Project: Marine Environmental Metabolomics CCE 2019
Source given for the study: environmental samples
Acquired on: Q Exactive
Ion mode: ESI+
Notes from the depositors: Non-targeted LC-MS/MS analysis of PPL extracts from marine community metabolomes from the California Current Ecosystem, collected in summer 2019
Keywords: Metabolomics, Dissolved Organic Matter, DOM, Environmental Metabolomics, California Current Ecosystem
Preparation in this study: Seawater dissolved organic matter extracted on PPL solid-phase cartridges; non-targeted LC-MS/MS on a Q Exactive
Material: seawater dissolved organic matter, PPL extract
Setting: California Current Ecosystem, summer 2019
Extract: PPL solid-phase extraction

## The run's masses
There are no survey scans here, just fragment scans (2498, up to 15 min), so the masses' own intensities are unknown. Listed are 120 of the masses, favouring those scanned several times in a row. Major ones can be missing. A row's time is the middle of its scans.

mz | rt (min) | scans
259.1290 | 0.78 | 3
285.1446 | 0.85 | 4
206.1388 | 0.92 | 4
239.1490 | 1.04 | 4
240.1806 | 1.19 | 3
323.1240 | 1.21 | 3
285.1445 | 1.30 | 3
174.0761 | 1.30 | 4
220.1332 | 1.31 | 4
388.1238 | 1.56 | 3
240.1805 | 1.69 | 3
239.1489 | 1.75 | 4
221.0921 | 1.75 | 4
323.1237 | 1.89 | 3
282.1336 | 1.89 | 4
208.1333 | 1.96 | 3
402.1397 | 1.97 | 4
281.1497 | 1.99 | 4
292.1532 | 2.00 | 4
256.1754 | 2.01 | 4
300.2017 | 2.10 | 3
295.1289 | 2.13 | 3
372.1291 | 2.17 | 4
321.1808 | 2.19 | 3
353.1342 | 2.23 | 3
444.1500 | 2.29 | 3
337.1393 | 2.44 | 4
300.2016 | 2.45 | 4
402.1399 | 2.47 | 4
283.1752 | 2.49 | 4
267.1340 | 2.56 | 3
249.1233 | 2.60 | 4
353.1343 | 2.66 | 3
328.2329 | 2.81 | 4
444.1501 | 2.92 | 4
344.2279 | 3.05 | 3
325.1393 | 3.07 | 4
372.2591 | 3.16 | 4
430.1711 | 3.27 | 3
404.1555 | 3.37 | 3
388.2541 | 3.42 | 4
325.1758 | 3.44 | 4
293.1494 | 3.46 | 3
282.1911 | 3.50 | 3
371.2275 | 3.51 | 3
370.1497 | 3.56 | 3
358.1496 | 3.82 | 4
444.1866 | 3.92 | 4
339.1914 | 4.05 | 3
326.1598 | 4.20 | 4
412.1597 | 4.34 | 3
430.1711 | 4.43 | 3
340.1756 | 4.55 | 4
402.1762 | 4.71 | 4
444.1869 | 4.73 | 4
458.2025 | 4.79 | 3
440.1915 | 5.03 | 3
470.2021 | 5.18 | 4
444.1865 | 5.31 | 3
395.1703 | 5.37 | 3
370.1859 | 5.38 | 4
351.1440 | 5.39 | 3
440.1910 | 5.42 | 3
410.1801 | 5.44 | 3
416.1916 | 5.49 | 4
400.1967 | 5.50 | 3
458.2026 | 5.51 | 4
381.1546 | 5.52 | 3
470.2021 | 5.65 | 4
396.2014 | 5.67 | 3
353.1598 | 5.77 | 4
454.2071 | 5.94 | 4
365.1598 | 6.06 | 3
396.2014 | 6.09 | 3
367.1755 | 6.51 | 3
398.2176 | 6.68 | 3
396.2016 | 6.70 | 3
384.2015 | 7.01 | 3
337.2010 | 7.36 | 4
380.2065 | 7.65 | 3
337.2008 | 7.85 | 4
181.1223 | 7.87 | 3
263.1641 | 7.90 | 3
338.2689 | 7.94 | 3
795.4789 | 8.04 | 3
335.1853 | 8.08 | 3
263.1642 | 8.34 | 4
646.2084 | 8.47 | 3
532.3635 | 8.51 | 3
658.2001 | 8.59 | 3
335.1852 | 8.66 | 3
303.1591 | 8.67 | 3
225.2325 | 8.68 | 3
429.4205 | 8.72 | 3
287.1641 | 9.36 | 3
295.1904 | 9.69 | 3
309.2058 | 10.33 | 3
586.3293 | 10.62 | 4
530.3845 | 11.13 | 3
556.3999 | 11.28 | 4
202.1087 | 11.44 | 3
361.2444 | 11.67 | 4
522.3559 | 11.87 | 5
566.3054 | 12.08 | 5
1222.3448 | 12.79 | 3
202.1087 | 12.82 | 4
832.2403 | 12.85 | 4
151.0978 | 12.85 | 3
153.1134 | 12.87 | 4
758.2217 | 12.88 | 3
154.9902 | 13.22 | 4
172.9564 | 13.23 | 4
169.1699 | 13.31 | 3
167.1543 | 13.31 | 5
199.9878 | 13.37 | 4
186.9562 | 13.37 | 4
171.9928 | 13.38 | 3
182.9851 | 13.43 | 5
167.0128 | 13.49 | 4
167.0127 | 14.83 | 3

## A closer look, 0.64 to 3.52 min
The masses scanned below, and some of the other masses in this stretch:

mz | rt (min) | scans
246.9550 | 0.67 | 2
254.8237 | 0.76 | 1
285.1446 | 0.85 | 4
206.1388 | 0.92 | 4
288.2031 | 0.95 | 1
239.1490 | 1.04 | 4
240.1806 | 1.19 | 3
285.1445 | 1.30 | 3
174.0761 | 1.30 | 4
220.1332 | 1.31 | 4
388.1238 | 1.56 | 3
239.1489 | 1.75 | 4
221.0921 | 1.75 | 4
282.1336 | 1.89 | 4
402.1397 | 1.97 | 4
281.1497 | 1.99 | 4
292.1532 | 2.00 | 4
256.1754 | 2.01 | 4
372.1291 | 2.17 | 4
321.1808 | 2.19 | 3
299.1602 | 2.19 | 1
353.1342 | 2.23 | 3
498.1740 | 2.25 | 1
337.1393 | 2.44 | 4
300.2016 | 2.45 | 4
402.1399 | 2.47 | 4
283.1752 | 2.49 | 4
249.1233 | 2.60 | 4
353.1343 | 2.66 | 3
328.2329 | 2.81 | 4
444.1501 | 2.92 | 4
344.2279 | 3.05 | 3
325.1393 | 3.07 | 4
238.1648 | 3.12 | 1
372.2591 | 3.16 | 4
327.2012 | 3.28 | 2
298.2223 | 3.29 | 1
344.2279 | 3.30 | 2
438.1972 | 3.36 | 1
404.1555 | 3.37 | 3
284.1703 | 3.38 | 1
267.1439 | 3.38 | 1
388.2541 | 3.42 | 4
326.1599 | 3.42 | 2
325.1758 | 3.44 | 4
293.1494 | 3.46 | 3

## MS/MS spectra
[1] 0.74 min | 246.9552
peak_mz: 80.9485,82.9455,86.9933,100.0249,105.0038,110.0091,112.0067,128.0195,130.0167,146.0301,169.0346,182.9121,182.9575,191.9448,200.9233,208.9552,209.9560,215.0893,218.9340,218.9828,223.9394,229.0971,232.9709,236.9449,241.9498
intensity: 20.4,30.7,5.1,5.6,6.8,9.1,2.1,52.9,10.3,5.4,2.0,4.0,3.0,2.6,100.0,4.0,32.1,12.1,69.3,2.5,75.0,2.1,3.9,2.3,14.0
Likely inorganic or metal-containing ion. Confidence 0.80.

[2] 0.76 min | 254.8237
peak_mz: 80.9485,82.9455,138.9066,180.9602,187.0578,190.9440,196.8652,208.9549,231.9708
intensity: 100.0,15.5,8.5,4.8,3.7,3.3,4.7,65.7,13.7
Likely inorganic or metal-containing ion. Confidence 0.80.

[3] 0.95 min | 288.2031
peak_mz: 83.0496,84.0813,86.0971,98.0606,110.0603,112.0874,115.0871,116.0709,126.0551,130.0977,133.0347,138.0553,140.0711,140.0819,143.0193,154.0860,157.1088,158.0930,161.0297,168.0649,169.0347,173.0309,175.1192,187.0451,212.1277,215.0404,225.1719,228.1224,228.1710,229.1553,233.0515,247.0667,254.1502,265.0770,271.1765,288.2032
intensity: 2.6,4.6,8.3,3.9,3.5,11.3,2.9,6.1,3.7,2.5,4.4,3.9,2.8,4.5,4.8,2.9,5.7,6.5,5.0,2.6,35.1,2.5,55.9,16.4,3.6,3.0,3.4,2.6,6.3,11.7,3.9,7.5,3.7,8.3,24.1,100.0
Tentative composition C12H26N5O3+. This spectrum alone may not be enough to confirm it. Confidence 0.62.
Peaks:
83.0496 C5H7O+
84.0813 C5H10N+
86.0971 C5H12N+
98.0606 C5H8NO+
110.0603 C6H8NO+
112.0874 C5H10N3+
115.0871 C5H11N2O+
116.0709 C5H10NO2+
126.0551 C6H8NO2+
130.0977 C5H12N3O+
138.0553 C7H8NO2+
140.0711 C7H10NO2+
140.0819 C6H10N3O+
154.0860 C8H12NO2+
157.1088 C6H13N4O+
158.0930 C6H12N3O2+
175.1192 C6H15N4O2+
225.1719 C11H21N4O+ (loss of CH5NO2)
228.1710 C11H22N3O2+ (loss of CH4N2O)
229.1553 C11H21N2O3+ (loss of CH5N3)
271.1765 C12H23N4O3+ (loss of NH3)
288.2032 C12H26N5O3+ (precursor)

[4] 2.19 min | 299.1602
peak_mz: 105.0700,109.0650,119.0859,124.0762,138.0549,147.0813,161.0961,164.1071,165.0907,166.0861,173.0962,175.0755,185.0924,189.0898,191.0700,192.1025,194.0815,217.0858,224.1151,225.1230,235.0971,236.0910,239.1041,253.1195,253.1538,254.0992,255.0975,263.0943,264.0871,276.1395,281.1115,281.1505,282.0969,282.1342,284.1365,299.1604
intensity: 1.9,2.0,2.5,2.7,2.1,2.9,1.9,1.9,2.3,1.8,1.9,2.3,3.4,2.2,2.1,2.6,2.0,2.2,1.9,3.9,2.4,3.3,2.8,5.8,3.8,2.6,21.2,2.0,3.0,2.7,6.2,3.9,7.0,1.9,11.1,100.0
Ion formula C14H23N2O5+; adduct and structure open. Confidence 0.91.
Peaks:
105.0700 C8H9+
109.0650 C7H9O+
119.0859 C9H11+
124.0762 C7H10NO+
138.0549 C7H8NO2+
147.0813 C10H11O+
161.0961 C11H13O+
164.1071 C10H14NO+
165.0907 C10H13O2+
166.0861 C9H12NO2+
173.0962 C12H13O+
175.0755 C11H11O2+
185.0924 C8H13N2O3+
191.0700 C11H11O3+
192.1025 C11H14NO2+
194.0815 C10H12NO3+
217.0858 C13H13O3+
235.0971 C13H15O4+
239.1041 C11H15N2O4+ (loss of C3H8O)
253.1195 C12H17N2O4+ (loss of C2H6O)
255.0975 C11H15N2O5+ (loss of C3H8)
281.1505 C14H21N2O4+ (loss of H2O)
282.1342 C14H20NO5+ (loss of NH3)
299.1604 C14H23N2O5+ (precursor)

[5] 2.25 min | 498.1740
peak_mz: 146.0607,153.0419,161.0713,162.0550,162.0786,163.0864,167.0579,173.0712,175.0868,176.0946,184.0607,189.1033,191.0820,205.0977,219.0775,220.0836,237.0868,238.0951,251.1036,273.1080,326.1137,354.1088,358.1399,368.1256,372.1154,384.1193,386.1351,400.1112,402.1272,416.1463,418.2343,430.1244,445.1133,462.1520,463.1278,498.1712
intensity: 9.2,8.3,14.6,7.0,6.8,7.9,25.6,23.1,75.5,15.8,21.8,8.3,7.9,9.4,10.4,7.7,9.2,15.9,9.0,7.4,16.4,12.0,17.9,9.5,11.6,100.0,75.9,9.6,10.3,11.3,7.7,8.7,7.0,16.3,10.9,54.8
Probably not a sample metabolite as such: calcium adduct ion, CaC17H34N2O12+. Confidence 0.53.

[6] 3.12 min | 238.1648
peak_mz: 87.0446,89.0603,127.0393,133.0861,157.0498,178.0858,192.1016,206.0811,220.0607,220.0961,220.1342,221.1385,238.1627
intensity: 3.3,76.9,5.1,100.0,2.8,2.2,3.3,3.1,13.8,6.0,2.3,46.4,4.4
Ion formula C10H24NO5+; adduct and structure open. Confidence 1.00. Likely class: Organooxygen compounds.
Peaks:
89.0603 C4H9O2+
127.0393 C6H7O3+
221.1385 C10H21O5+ (loss of NH3)

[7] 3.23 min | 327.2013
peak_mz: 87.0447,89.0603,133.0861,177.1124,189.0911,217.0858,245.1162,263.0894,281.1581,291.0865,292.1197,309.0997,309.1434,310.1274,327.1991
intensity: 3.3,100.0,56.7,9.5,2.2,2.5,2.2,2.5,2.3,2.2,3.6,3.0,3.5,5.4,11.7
Likely heptaethylene glycol, OCCOCCOCCOCCOCCOCCOCCO or a close isomer (C14H30O8, [M+H]+). Confidence 0.70.
Peaks:
89.0603 C4H9O2+
177.1124 C8H17O4+
327.1991 C14H31O8+ (precursor)
Ranked candidates for C14H30O8 [M+H]+:
heptaethylene glycol, OCCOCCOCCOCCOCCOCCOCCO (0.14)
other (0.86)

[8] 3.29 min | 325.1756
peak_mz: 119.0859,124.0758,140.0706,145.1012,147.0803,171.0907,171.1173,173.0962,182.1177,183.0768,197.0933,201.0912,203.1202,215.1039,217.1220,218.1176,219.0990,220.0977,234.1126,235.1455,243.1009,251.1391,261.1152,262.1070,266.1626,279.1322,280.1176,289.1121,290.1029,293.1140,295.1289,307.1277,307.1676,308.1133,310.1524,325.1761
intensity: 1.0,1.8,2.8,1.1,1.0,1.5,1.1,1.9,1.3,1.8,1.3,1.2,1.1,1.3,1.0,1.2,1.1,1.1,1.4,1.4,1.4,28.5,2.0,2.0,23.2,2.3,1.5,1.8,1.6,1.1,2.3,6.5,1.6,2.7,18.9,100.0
Tentative composition C16H25N2O5+. Confidence 0.69.
Peaks:
124.0758 C7H10NO+
140.0706 C7H10NO2+
173.0962 C12H13O+
182.1177 C10H16NO2+
183.0768 C8H11N2O3+
197.0933 C9H13N2O3+
201.0912 C13H13O2+
215.1039 C9H15N2O4+
218.1176 C13H16NO2+
234.1126 C13H16NO3+ (loss of C3H9NO2)
235.1455 C13H19N2O2+ (loss of C3H6O3)
251.1391 C13H19N2O3+ (loss of C3H6O2)
266.1626 C14H22N2O3+•
295.1289 C14H19N2O5+ (loss of C2H6)
310.1524 C15H22N2O5+•
325.1761 C16H25N2O5+ (precursor)

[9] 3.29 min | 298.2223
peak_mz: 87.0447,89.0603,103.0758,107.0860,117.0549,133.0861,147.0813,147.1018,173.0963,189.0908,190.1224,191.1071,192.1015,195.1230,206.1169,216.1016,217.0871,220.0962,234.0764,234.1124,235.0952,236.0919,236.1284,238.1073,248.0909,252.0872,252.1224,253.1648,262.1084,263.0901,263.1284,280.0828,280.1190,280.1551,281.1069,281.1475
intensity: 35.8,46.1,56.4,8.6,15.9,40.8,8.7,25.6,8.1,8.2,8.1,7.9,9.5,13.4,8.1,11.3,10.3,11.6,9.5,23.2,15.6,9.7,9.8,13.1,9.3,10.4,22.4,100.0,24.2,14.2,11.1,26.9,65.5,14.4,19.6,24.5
Ion C13H32NO6+, likely [M+NH4]+ of C13H28O6; structure open. Confidence 0.95.
Peaks:
87.0447 C4H7O2+
89.0603 C4H9O2+
103.0758 C5H11O2+
107.0860 C8H11+
117.0549 C5H9O3+
147.0813 C10H11O+
147.1018 C7H15O3+
195.1230 C8H19O5+
253.1648 C11H25O6+ (loss of C2H7N)

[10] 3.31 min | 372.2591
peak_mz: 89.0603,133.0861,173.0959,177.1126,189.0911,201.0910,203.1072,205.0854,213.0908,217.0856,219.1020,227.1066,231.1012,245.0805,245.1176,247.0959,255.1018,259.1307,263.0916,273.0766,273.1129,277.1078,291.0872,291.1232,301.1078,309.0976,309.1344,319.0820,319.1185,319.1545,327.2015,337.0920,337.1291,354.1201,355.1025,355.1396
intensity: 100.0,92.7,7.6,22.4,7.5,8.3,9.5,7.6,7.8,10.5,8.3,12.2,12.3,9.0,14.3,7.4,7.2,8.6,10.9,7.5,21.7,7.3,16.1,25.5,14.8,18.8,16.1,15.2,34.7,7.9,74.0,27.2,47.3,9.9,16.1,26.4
Ion formula C16H38NO8+; adduct and structure open. A better scan would help confirm this. Some main peaks are unassigned, so the spectrum may be mixed.

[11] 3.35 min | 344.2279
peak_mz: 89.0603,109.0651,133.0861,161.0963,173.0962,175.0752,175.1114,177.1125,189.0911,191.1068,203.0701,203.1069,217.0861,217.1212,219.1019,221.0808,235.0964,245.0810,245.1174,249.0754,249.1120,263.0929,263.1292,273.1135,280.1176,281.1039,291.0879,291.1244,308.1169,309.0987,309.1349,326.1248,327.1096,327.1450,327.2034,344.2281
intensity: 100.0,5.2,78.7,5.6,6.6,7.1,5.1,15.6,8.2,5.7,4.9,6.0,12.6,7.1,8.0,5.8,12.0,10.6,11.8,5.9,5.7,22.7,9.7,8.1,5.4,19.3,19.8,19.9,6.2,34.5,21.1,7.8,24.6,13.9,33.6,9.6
Comes out with scan 7, and together they fit one molecule, C14H30O8, as [M+H]+ there and [M+NH4]+ here. Likely heptaethylene glycol, OCCOCCOCCOCCOCCOCCOCCO or a close isomer (C14H30O8, [M+NH4]+). Confidence 0.89.
Peaks:
89.0603 C4H9O2+
109.0651 C7H9O+
161.0963 C11H13O+
173.0962 C12H13O+
175.0752 C11H11O2+
175.1114 C12H15O+
177.1125 C8H17O4+
189.0911 C12H13O2+
327.2034 C14H31O8+ (loss of NH3)
344.2281 C14H34NO8+ (precursor)
Ranked candidates for C14H30O8 [M+NH4]+:
heptaethylene glycol, OCCOCCOCCOCCOCCOCCOCCO (0.14)
other (0.86)

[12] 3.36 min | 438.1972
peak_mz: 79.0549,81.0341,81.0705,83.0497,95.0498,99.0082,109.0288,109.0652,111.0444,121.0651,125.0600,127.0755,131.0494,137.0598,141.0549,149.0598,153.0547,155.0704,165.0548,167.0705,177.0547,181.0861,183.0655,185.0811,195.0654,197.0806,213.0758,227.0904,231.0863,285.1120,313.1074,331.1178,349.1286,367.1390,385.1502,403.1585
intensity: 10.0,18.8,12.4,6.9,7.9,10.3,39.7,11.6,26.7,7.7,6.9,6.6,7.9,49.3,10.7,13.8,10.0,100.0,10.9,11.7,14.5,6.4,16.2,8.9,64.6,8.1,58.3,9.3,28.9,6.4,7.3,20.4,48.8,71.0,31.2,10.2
Tentative composition C18H32NO11+. Confidence 0.75.
Peaks:
79.0549 C6H7+
81.0341 C5H5O+
81.0705 C6H9+
83.0497 C5H7O+
95.0498 C6H7O+
99.0082 C4H3O3+
109.0288 C6H5O2+
109.0652 C7H9O+
111.0444 C6H7O2+
121.0651 C8H9O+
125.0600 C7H9O2+
127.0755 C7H11O2+
131.0494 C9H7O+
137.0598 C8H9O2+
141.0549 C7H9O3+
149.0598 C9H9O2+
153.0547 C8H9O3+
155.0704 C8H11O3+
165.0548 C9H9O3+
167.0705 C9H11O3+
177.0547 C10H9O3+
181.0861 C10H13O3+
183.0655 C9H11O4+
185.0811 C9H13O4+
195.0654 C10H11O4+
197.0806 C10H13O4+
213.0758 C10H13O5+
231.0863 C10H15O6+
349.1286 C18H21O7+
367.1390 C18H23O8+
385.1502 C18H25O9+ (loss of 2 H2O + NH3)

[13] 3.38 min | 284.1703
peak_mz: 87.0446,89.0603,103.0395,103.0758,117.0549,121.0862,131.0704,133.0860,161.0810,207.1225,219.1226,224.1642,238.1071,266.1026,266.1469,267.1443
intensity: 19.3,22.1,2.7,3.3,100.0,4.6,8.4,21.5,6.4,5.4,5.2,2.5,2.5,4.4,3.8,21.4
Tentatively COC(=O)COCCOCCOCCOCCO (C11H22O7, [M+NH4]+). Confidence 0.68. Likely class: Carboxylic acids and derivatives.
Peaks:
87.0446 C4H7O2+
89.0603 C4H9O2+
117.0549 C5H9O3+
121.0862 C5H13O3+
131.0704 C6H11O3+
207.1225 C9H19O5+ (loss of C2H7NO2)
219.1226 C10H19O5+
267.1443 C11H23O7+ (loss of NH3)
Ranked candidates for C11H22O7 [M+NH4]+:
COC(=O)COCCOCCOCCOCCO (0.68)
other (0.32)

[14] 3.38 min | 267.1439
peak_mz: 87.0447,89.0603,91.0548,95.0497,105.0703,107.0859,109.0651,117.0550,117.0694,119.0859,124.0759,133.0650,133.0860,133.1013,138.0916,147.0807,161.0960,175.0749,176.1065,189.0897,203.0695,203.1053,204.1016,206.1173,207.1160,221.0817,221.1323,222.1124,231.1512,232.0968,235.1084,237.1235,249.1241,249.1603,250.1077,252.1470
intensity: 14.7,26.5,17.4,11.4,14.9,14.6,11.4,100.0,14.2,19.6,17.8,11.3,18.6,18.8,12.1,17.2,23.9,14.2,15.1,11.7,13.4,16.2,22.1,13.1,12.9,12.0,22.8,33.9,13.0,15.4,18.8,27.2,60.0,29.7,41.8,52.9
Appears at about the same time as scan 13, and the two masses fit one molecule, C11H22O7, as [M+NH4]+ there and [M+H]+ here. That would make the ion C11H23O7+.

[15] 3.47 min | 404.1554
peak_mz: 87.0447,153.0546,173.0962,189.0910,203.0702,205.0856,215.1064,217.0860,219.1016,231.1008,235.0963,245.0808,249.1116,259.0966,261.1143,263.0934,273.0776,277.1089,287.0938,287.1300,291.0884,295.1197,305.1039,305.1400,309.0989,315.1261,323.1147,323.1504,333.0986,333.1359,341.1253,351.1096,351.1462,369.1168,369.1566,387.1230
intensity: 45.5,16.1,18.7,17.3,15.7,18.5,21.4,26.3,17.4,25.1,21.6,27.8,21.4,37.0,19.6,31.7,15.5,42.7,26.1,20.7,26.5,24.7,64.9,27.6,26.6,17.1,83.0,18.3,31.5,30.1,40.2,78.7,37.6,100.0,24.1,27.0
Ion C17H26NO10+, likely [M+NH4]+ of C17H22O10; structure open.

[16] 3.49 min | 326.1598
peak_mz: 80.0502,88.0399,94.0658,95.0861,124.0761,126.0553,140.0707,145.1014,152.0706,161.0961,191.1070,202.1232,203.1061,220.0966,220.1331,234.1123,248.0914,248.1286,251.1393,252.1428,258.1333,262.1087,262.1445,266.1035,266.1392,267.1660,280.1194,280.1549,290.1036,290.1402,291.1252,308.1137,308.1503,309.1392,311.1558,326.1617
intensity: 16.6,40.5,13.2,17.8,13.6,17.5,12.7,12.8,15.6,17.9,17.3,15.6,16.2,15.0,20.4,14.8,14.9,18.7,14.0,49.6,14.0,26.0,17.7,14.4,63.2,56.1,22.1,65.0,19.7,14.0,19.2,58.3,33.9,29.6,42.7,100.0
Ion C16H24NO6+, likely [M+H]+ of C16H23NO6; structure open. Confidence 0.84.
Peaks:
80.0502 C5H6N+
88.0399 C3H6NO2+
94.0658 C6H8N+
95.0861 C7H11+
124.0761 C7H10NO+
126.0553 C6H8NO2+
140.0707 C7H10NO2+
152.0706 C8H10NO2+
161.0961 C11H13O+
191.1070 C12H15O2+
202.1232 C13H16NO+
220.0966 C12H14NO3+
220.1331 C13H18NO2+
234.1123 C13H16NO3+ (loss of C3H8O3)
248.1286 C14H18NO3+ (loss of C2H6O3)
262.1087 C14H16NO4+
262.1445 C15H20NO3+ (loss of CH2O2 + H2O)
266.1035 C13H16NO5+ (loss of C3H8O)
266.1392 C14H20NO4+ (loss of C2H4O2)
280.1194 C14H18NO5+ (loss of C2H6O)
280.1549 C15H22NO4+ (loss of CH2O2)
290.1402 C16H20NO4+ (loss of 2 H2O)
308.1503 C16H22NO5+ (loss of H2O)
326.1617 C16H24NO6+ (precursor)

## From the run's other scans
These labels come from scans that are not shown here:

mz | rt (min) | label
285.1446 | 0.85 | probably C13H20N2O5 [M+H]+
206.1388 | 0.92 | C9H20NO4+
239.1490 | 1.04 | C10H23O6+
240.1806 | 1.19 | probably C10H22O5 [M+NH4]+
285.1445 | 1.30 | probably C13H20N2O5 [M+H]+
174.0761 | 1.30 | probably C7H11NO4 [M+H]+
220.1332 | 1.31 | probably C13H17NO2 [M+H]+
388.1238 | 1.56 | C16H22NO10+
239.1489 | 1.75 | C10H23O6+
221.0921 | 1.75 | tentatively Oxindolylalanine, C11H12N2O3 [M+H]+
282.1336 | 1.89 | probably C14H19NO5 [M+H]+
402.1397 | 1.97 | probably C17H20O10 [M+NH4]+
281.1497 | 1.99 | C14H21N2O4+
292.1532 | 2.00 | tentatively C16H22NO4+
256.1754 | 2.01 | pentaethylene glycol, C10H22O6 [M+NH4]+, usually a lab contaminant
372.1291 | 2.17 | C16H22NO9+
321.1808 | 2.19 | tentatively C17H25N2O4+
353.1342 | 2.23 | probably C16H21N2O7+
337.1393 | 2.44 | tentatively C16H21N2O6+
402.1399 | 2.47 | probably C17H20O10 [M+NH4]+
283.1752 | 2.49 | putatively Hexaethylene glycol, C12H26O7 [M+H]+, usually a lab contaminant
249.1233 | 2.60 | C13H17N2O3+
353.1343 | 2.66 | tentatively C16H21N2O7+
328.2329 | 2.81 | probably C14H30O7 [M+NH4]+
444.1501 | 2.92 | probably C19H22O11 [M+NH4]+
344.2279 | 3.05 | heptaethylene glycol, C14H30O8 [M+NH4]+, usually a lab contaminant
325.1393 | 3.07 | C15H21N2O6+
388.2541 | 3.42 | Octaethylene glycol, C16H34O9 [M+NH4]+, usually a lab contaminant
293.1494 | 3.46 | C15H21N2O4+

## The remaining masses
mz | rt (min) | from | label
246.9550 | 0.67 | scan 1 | probably an inorganic or metal-containing ion
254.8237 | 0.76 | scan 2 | probably an inorganic or metal-containing ion
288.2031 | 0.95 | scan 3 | tentatively C12H26N5O3+
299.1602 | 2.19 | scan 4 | C14H23N2O5+
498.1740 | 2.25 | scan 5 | probably a calcium adduct ion
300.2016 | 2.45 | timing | probably [M+NH4]+ of the molecule that gives 283.1752 (putatively Hexaethylene glycol), usually a lab contaminant
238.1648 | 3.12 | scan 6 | C10H24NO5+, in a PEG-type series, so probably a contaminant
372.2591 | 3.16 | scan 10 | probably C16H38NO8+ (the spectrum may be mixed)
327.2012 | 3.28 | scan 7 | likely heptaethylene glycol or an isomer, C14H30O8 [M+H]+, usually a lab contaminant
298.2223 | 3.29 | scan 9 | probably C13H28O6 [M+NH4]+
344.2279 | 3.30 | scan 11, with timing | probably [M+NH4]+ of the molecule that gives 327.2012 (likely heptaethylene glycol or an isomer), usually a lab contaminant
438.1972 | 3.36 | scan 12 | tentatively C18H32NO11+
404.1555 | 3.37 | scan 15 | probably C17H22O10 [M+NH4]+
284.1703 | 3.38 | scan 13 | tentatively COC(=O)COCCOCCOCCOCCO, C11H22O7 [M+NH4]+, usually a lab contaminant
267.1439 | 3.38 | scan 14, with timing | probably [M+H]+ of the molecule that gives 284.1703 (tentatively COC(=O)COCCOCCOCCOCCO), usually a lab contaminant
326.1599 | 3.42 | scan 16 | probably C16H23NO6 [M+H]+
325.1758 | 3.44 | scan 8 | tentatively C16H25N2O5+

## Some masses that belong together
- At 2.49 min, 2 masses probably come from one molecule, putatively Hexaethylene glycol (C12H26O7), usually a lab contaminant: 283.1752 [M+H]+ and 300.2016 [M+NH4]+.
- At 3.28 min, 2 masses probably come from one molecule, likely heptaethylene glycol or an isomer (C14H30O8), usually a lab contaminant: 327.2012 [M+H]+ and 344.2279 [M+NH4]+.
- At 3.38 min, 2 masses probably come from one molecule, tentatively COC(=O)COCCOCCOCCOCCO (C11H22O7), usually a lab contaminant: 284.1703 [M+NH4]+ and 267.1439 [M+H]+.